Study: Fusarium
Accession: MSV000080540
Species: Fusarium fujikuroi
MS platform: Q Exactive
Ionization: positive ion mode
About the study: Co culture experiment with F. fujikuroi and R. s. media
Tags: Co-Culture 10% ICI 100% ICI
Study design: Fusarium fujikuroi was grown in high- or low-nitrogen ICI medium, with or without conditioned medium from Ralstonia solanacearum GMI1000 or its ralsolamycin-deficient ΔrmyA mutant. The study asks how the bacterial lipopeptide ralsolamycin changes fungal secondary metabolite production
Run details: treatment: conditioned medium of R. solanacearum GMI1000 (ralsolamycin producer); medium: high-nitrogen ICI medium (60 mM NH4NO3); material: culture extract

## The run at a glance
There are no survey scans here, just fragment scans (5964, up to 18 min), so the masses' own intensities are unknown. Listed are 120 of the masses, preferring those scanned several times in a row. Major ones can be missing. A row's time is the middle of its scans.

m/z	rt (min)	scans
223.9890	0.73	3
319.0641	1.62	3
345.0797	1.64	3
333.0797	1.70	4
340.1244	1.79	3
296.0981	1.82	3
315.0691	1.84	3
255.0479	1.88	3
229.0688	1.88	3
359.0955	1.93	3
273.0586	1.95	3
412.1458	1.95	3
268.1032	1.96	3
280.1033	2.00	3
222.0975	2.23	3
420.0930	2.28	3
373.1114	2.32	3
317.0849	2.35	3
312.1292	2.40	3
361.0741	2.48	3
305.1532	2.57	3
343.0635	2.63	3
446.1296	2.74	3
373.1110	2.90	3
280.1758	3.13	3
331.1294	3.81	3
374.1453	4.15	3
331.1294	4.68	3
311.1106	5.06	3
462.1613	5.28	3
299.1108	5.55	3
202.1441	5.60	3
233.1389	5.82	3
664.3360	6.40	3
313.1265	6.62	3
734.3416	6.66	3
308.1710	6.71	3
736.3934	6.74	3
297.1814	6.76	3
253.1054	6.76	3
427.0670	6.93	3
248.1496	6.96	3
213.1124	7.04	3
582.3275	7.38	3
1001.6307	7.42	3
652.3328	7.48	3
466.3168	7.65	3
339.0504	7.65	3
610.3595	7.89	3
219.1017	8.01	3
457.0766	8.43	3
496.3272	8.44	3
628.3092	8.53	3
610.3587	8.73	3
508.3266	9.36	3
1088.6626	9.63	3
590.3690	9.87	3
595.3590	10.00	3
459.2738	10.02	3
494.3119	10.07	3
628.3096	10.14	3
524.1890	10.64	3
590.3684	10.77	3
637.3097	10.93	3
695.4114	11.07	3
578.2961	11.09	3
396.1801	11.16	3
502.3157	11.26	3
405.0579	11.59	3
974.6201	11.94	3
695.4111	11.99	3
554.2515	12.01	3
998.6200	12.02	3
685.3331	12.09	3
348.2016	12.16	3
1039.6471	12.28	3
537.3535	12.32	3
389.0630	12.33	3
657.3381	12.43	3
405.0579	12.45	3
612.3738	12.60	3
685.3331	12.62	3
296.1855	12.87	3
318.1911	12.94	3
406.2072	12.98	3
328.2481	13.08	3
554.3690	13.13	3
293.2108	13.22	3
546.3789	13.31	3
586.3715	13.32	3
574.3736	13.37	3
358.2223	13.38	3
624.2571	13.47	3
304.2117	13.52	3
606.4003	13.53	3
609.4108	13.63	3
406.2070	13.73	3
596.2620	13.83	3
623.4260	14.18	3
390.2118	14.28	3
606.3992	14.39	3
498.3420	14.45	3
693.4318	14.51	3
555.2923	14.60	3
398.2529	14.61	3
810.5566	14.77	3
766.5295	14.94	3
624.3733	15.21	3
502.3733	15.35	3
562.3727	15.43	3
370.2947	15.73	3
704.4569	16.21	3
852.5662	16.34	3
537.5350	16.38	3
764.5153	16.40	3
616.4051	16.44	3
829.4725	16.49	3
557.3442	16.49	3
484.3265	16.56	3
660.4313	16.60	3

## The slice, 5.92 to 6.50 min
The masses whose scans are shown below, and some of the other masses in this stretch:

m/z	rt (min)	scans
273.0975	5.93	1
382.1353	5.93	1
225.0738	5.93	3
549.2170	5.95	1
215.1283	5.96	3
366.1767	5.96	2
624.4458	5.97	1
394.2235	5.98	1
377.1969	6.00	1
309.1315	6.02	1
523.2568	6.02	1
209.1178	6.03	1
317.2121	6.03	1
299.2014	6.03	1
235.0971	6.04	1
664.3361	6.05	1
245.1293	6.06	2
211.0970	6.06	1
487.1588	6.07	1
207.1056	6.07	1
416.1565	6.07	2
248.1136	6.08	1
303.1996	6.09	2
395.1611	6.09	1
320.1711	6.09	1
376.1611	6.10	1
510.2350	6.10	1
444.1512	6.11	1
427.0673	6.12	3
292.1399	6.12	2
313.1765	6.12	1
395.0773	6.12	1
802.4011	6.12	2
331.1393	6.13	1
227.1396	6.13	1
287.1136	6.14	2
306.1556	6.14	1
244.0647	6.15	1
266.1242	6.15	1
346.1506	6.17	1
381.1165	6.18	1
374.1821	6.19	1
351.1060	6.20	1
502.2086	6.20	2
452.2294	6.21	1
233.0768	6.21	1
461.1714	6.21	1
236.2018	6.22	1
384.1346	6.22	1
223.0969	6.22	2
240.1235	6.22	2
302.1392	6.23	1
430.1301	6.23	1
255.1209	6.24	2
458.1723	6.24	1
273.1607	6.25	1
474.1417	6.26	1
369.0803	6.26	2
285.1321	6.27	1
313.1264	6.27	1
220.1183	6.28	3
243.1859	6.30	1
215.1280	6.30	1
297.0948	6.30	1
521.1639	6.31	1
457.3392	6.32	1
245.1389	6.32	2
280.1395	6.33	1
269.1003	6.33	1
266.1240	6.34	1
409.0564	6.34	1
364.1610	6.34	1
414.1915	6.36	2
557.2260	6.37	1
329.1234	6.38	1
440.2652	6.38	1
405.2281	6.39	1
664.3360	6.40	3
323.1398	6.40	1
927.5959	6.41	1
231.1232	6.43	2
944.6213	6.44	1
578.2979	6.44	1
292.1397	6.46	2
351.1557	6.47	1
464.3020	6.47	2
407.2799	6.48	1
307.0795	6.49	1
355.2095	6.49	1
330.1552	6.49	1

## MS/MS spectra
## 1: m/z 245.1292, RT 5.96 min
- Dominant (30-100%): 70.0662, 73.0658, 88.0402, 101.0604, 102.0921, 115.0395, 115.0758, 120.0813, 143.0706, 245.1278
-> By mass alone: 120.0813 C8H10N+, 115.0758 C6H11O2+, 101.0604 C5H9O2+, 88.0402 C3H6NO2+. Commonly read as 120.0813 (phenylalanine immonium), though other structures fit.

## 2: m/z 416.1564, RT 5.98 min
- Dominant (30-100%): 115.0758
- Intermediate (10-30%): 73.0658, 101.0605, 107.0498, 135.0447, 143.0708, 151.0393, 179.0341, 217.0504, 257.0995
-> By mass alone: 115.0758 C6H11O2+, 107.0498 C7H7O+, 101.0605 C5H9O2+.

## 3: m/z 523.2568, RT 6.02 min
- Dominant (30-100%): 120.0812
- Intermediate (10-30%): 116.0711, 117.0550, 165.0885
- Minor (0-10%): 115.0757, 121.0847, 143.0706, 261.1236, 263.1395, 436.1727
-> By mass alone: 120.0812 C8H10N+, 117.0550 C5H9O3+, 116.0711 C5H10NO2+, 115.0757 C6H11O2+. Commonly read as 120.0812 (phenylalanine immonium), though other structures fit.

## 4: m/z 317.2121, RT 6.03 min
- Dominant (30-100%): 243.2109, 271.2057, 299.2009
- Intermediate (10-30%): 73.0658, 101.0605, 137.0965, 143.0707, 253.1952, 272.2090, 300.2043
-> Composition C20H29O3+; not identified further.
Peak formulas, by exact mass:
- 299.2009: C20H27O2+ (loss of H2O)
- 271.2057: C19H27O+ (loss of CH2O2)
- 253.1952: C19H25+ (loss of CH2O2 + H2O)
- 243.2109: C18H27+ (loss of C2H2O3)
- 137.0965: C9H13O+
- 101.0605: C5H9O2+
- 73.0658: C4H9O+

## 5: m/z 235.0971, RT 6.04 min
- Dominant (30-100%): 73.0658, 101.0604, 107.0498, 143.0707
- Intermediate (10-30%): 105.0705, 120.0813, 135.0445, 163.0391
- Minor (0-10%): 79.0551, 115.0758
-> By mass alone: 115.0758 C6H11O2+, 107.0498 C7H7O+, 105.0705 C8H9+, 101.0604 C5H9O2+, 79.0551 C6H7+.

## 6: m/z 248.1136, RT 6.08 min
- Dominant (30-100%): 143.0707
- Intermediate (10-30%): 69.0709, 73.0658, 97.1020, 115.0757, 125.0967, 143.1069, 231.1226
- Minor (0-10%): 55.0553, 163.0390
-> Tentative formulas, best first: C10H18NO6+, score 0.22. By mass alone: 143.1069 C8H15O2+, 115.0757 C6H11O2+.

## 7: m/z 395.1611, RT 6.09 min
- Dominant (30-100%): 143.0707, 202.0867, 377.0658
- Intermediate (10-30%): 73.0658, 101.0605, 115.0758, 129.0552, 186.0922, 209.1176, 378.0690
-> By mass alone: 129.0552 C6H9O3+, 115.0758 C6H11O2+, 101.0605 C5H9O2+.

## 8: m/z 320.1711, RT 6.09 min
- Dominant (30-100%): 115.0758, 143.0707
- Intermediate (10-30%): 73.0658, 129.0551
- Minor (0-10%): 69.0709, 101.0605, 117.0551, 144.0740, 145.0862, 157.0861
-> C14H26NO7+; most likely C14H22O7 as [M+NH4]+. No structure assigned. This scan alone may not settle the call.
Peak formulas, by exact mass:
- 157.0861: C8H13O3+
- 145.0862: C7H13O3+
- 129.0551: C6H9O3+
- 117.0551: C5H9O3+
- 115.0758: C6H11O2+
- 101.0605: C5H9O2+
- 73.0658: C4H9O+
- 69.0709: C5H9+

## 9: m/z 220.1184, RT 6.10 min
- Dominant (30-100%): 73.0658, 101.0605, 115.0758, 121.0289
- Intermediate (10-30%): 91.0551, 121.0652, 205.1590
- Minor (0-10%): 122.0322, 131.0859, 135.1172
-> By mass alone: 115.0758 C6H11O2+, 101.0605 C5H9O2+.

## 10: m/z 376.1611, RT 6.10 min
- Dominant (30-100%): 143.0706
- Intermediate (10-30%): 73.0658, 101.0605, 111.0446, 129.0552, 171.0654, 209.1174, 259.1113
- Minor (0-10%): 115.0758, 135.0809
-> Tentative formulas, best first: C16H26NO9+, score 0.33. By mass alone: 135.0809 C9H11O+, 129.0552 C6H9O3+, 115.0758 C6H11O2+, 111.0446 C6H7O2+, 101.0605 C5H9O2+.

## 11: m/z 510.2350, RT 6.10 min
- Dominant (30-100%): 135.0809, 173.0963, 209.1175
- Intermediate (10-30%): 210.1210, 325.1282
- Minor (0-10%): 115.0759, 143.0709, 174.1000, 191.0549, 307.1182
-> C25H36NO10+; most likely C25H32O10 as [M+NH4]+. No structure assigned. Class: Benzene and substituted derivatives.
Peak formulas, by exact mass:
- 325.1282: C16H21O7+
- 307.1182: C16H19O6+
- 209.1175: C12H17O3+
- 191.0549: C7H11O6+
- 173.0963: C12H13O+
- 135.0809: C9H11O+
- 115.0759: C6H11O2+

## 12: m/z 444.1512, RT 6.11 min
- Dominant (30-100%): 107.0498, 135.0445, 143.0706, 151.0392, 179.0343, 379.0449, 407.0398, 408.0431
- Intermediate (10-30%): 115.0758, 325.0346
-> By mass alone: 115.0758 C6H11O2+, 107.0498 C7H7O+.

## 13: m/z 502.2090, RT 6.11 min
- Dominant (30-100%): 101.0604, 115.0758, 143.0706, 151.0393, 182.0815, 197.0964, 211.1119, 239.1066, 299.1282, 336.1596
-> Best ion formula, uncertain: C26H32NO9+. This scan alone may not settle the call.
Peak formulas, by exact mass:
- 336.1596: C21H22NO3+
- 299.1282: C18H19O4+
- 239.1066: C16H15O2+
- 211.1119: C15H15O+
- 197.0964: C14H13O+
- 182.0815: C9H12NO3+
- 151.0393: C8H7O3+
- 115.0758: C6H11O2+
- 101.0604: C5H9O2+

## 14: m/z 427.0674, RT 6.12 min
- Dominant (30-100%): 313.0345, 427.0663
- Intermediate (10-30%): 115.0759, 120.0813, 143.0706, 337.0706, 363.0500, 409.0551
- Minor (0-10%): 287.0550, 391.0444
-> By mass alone: 120.0813 C8H10N+, 115.0759 C6H11O2+. Commonly read as 120.0813 (phenylalanine immonium), though other structures fit.

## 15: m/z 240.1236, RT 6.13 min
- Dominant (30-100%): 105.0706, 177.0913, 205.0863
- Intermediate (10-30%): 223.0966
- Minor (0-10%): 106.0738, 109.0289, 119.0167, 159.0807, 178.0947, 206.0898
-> C12H18NO4+; most likely C12H14O4 as [M+NH4]+. No structure assigned.
Peak formulas, by exact mass:
- 223.0966: C12H15O4+ (loss of NH3)
- 205.0863: C12H13O3+ (loss of H2O + NH3)
- 177.0913: C11H13O2+ (loss of CH5NO2)
- 109.0289: C6H5O2+
- 105.0706: C8H9+

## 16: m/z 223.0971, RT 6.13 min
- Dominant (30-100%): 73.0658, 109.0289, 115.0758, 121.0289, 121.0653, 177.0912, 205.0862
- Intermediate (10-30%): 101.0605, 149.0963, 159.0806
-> C12H15O4+; most likely C12H14O4 as [M+H]+. No structure assigned.
Peak formulas, by exact mass:
- 205.0862: C12H13O3+ (loss of H2O)
- 177.0912: C11H13O2+ (loss of CH2O2)
- 159.0806: C11H11O+ (loss of CH2O2 + H2O)
- 149.0963: C10H13O+ (loss of C2H2O3)
- 121.0653: C8H9O+
- 121.0289: C7H5O2+
- 115.0758: C6H11O2+
- 109.0289: C6H5O2+
- 101.0605: C5H9O2+
- 73.0658: C4H9O+

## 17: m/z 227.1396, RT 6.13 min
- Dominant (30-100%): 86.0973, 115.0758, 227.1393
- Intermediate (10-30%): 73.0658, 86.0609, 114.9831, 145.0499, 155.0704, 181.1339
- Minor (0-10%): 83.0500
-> C11H19N2O3+; most likely C11H18N2O3 as [M+H]+. No structure assigned. Class: Carboxylic acids and derivatives.
Peak formulas, by exact mass:
- 227.1393: precursor
- 181.1339: C10H17N2O+ (loss of CH2O2)
- 155.0704: C8H11O3+ (loss of C3H8N2)
- 115.0758: C6H11O2+
- 86.0973: C5H12N+
- 86.0609: C4H8NO+
- 83.0500: C5H7O+
- 73.0658: C4H9O+

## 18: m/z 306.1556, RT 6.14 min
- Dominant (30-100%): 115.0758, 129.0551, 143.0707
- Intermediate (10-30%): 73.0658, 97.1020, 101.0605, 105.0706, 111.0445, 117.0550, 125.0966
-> Tentative formulas, best first: C13H24NO7+, score 0.08. By mass alone: 129.0551 C6H9O3+, 125.0966 C8H13O+, 117.0550 C5H9O3+, 115.0758 C6H11O2+, 111.0445 C6H7O2+, 105.0706 C8H9+, 101.0605 C5H9O2+, 97.1020 C7H13+.

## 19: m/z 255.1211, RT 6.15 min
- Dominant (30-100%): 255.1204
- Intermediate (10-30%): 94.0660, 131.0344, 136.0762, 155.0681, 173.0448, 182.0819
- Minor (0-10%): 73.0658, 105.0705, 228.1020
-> By mass alone: 136.0762 C8H10NO+, 131.0344 C5H7O4+, 105.0705 C8H9+, 94.0660 C6H8N+. Commonly read as 136.0762 (tyrosine immonium), though other structures fit.

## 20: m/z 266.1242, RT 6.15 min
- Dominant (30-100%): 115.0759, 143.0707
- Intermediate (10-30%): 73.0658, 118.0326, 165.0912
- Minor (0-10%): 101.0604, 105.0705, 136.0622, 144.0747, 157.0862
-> Tentative formulas, best first: C11H16N5O3+, score 0.33. By mass alone: 157.0862 C8H13O3+, 136.0622 C5H6N5+, 115.0759 C6H11O2+, 101.0604 C5H9O2+.

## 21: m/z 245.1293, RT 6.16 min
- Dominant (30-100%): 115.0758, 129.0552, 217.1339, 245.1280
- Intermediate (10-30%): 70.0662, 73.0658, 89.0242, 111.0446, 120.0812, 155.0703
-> By mass alone: 120.0812 C8H10N+, 115.0758 C6H11O2+, 111.0446 C6H7O2+. Commonly read as 120.0812 (phenylalanine immonium), though other structures fit.

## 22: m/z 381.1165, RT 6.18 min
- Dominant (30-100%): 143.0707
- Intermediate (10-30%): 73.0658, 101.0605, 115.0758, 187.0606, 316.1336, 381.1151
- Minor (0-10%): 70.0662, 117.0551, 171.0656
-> Best ion formula, uncertain: C16H22NaO9+. This ion alone may not settle the call.
Peak formulas, by exact mass:
- 381.1151: precursor
- 187.0606: C8H11O5+
- 171.0656: C8H11O4+
- 117.0551: C5H9O3+
- 115.0758: C6H11O2+
- 101.0605: C5H9O2+
- 73.0658: C4H9O+

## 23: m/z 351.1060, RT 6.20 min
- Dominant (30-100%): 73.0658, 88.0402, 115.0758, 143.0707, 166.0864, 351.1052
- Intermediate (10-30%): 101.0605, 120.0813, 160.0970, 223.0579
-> Tentative formulas, best first: C11H20N4O7P+, score 0.21. By mass alone: 120.0813 C8H10N+, 115.0758 C6H11O2+, 101.0605 C5H9O2+, 88.0402 C3H6NO2+. Commonly read as 120.0813 (phenylalanine immonium), though other structures fit.

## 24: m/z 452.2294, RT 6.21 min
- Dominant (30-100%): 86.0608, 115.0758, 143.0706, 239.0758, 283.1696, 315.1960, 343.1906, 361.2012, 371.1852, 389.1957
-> By mass alone: 115.0758 C6H11O2+, 86.0608 C4H8NO+.

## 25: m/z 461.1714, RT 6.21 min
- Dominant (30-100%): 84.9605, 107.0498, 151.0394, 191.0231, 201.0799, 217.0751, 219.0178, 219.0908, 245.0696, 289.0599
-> By mass alone: 107.0498 C7H7O+.

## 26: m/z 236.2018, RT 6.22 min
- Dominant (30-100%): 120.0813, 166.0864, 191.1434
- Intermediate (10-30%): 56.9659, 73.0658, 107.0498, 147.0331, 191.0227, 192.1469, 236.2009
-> C15H26NO+; most likely C15H25NO as [M+H]+. No structure assigned. This scan alone may not settle the call.
Candidates for C15H25NO [M+H]+, with the chance of each:
- 4-[(dimethylamino)methyl]-2,6-di(propan-2-yl)phenol, CC(C)c1cc(CN(C)C)cc(C(C)C)c1O, p=35%
- 6-tert-butyl-4-[(dimethylamino)methyl]-2,3-dimethylphenol, Cc1c(CN(C)C)cc(C(C)(C)C)c(O)c1C, p=4%
- 4-[(dimethylamino)methyl]-2,6-dipropylphenol, CCCc1cc(CN(C)C)cc(CCC)c1O, p=4%
- other, p=57%
Peak formulas, by exact mass:
- 236.2009: precursor
- 191.1434: C13H19O+ (loss of C2H7N)
- 120.0813: C8H10N+
- 107.0498: C7H7O+
- 73.0658: C4H9O+

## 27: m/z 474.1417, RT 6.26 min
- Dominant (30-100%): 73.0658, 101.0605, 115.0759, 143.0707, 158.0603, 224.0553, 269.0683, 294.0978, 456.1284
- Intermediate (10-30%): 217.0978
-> By mass alone: 115.0759 C6H11O2+, 101.0605 C5H9O2+.

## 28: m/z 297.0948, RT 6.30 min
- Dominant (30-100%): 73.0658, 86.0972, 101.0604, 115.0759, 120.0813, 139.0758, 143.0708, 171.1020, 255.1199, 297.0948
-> By mass alone: 171.1020 C9H15O3+, 120.0813 C8H10N+, 115.0759 C6H11O2+, 101.0604 C5H9O2+, 86.0972 C5H12N+. Commonly read as 120.0813 (phenylalanine immonium), 86.0972 (leucine or isoleucine immonium), though other structures fit.

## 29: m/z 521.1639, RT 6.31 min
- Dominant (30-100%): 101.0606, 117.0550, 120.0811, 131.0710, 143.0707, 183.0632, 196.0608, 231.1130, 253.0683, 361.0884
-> By mass alone: 131.0710 C6H11O3+, 120.0811 C8H10N+, 117.0550 C5H9O3+, 101.0606 C5H9O2+. Commonly read as 120.0811 (phenylalanine immonium), though other structures fit.

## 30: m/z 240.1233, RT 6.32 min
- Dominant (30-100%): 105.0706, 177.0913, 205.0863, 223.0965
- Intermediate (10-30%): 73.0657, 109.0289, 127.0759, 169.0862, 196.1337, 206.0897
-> C12H18NO4+; most likely C12H14O4 as [M+NH4]+. No structure assigned.
Peak formulas, by exact mass:
- 223.0965: C12H15O4+ (loss of NH3)
- 205.0863: C12H13O3+ (loss of H2O + NH3)
- 196.1337: C11H18NO2+ (loss of CO2)
- 177.0913: C11H13O2+ (loss of CH5NO2)
- 169.0862: C9H13O3+ (loss of C3H5NO)
- 127.0759: C7H11O2+
- 109.0289: C6H5O2+
- 105.0706: C8H9+
- 73.0657: C4H9O+

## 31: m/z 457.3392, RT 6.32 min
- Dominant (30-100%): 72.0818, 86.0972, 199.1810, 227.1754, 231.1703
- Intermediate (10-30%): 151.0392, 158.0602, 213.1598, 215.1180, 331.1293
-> C23H45N4O5+; most likely C23H44N4O5 as [M+H]+. No structure assigned.
Peak formulas, by exact mass:
- 231.1703: C11H23N2O3+
- 227.1754: C12H23N2O2+
- 215.1180: C13H15N2O+
- 213.1598: C11H21N2O2+
- 199.1810: C11H23N2O+
- 158.0602: C10H8NO+
- 151.0392: C8H7O3+
- 86.0972: C5H12N+
- 72.0818: C4H10N+

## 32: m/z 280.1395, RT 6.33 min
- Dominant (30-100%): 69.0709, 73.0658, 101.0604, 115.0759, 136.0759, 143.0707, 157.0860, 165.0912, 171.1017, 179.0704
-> Tentative formulas, best first: C11H22NO7+, score 0.47. By mass alone: 115.0759 C6H11O2+, 101.0604 C5H9O2+.

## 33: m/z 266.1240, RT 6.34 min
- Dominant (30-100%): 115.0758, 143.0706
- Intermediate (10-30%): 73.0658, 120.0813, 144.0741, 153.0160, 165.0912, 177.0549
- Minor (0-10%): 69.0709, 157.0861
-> Tentative formulas, best first: C10H20NO7+, score 0.18. By mass alone: 115.0758 C6H11O2+.

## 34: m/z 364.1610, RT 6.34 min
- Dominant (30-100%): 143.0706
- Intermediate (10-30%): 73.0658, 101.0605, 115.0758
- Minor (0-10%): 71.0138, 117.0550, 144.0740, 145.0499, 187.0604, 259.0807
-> Tentative formulas, best first: C15H26NO9+, score 0.10. By mass alone: 117.0550 C5H9O3+, 115.0758 C6H11O2+, 101.0605 C5H9O2+.

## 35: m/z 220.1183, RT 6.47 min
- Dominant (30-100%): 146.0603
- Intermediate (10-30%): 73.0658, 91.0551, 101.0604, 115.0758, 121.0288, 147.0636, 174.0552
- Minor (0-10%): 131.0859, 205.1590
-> Tentative formulas, best first: C9H18NO5+, score 0.46. By mass alone: 115.0758 C6H11O2+, 101.0604 C5H9O2+.

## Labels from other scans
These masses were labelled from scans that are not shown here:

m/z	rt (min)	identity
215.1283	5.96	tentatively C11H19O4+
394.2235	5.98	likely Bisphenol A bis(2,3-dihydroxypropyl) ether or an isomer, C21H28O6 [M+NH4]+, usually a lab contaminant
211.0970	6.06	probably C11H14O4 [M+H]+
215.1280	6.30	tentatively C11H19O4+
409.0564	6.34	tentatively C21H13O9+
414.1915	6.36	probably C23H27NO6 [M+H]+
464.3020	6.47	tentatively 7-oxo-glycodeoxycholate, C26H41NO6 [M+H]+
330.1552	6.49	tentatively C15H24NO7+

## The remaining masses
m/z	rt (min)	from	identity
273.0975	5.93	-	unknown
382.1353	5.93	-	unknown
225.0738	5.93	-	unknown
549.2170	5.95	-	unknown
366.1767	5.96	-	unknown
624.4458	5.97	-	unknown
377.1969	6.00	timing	probably [M+H]+ of the molecule that gives 394.2235 (likely Bisphenol A bis(2,3-dihydroxypropyl) ether or an isomer), usually a lab contaminant
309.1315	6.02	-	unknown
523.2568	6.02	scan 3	unknown
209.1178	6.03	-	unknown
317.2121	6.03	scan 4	C20H29O3+
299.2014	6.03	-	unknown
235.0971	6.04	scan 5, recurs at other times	unknown (perhaps background, or a peak's tail)
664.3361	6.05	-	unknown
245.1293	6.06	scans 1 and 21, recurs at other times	unknown (perhaps background, or a peak's tail)
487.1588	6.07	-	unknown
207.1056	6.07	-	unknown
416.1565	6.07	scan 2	unknown
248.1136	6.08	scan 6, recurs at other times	unknown (perhaps background, or a peak's tail)
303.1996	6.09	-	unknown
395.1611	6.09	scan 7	unknown
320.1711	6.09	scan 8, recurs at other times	probably C14H22O7 [M+NH4]+ (perhaps background, or a peak's tail)
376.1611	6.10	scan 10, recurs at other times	unknown (perhaps background, or a peak's tail)
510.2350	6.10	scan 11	probably C25H32O10 [M+NH4]+
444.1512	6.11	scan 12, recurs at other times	unknown (perhaps background, or a peak's tail)
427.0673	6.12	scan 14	unknown
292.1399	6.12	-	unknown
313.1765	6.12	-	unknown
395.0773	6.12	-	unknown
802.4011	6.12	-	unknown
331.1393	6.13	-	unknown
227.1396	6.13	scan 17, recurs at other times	probably C11H18N2O3 [M+H]+ (perhaps background, or a peak's tail)
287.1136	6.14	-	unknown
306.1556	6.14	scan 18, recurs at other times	unknown (perhaps background, or a peak's tail)
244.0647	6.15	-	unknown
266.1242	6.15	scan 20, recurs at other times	unknown (perhaps background, or a peak's tail)
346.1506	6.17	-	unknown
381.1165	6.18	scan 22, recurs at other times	tentatively C16H22NaO9+ (perhaps background, or a peak's tail)
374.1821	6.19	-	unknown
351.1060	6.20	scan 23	unknown
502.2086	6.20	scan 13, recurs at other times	tentatively C26H32NO9+ (perhaps background, or a peak's tail)
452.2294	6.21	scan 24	unknown
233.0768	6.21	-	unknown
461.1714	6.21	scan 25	unknown
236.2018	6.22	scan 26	probably C15H25NO [M+H]+
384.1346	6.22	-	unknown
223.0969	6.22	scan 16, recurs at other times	probably C12H14O4 [M+H]+ (perhaps background, or a peak's tail)
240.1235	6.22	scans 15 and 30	probably C12H14O4 [M+NH4]+
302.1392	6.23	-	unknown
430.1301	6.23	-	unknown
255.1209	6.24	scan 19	unknown
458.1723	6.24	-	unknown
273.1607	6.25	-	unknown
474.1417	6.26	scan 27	unknown
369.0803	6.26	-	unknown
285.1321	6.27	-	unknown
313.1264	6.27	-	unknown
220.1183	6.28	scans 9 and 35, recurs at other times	unknown (perhaps background, or a peak's tail)
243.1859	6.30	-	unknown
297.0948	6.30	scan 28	unknown
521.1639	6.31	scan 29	unknown
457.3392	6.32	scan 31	probably C23H44N4O5 [M+H]+
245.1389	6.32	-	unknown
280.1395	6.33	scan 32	unknown
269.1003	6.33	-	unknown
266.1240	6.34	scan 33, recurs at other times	unknown (perhaps background, or a peak's tail)
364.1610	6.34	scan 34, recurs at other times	unknown (perhaps background, or a peak's tail)
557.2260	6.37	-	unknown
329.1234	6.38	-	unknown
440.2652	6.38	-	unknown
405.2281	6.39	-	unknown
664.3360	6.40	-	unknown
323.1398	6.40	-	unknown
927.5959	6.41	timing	probably [2M+H]+ of the molecule that gives 464.3020 (tentatively 7-oxo-glycodeoxycholate)
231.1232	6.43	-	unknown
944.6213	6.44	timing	probably [2M+NH4]+ of the molecule that gives 464.3020 (tentatively 7-oxo-glycodeoxycholate)
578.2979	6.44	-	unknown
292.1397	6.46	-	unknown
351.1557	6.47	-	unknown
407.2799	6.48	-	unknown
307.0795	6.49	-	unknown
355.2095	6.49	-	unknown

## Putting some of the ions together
- At 5.98 min, 2 masses probably come from one molecule, likely Bisphenol A bis(2,3-dihydroxypropyl) ether or an isomer (C21H28O6), usually a lab contaminant: 394.2235 [M+NH4]+ and 377.1969 [M+H]+.
- At 6.47 min, 3 masses probably come from one molecule, tentatively 7-oxo-glycodeoxycholate (C26H41NO6): 464.3020 [M+H]+, 927.5959 [2M+H]+ and 944.6213 [2M+NH4]+.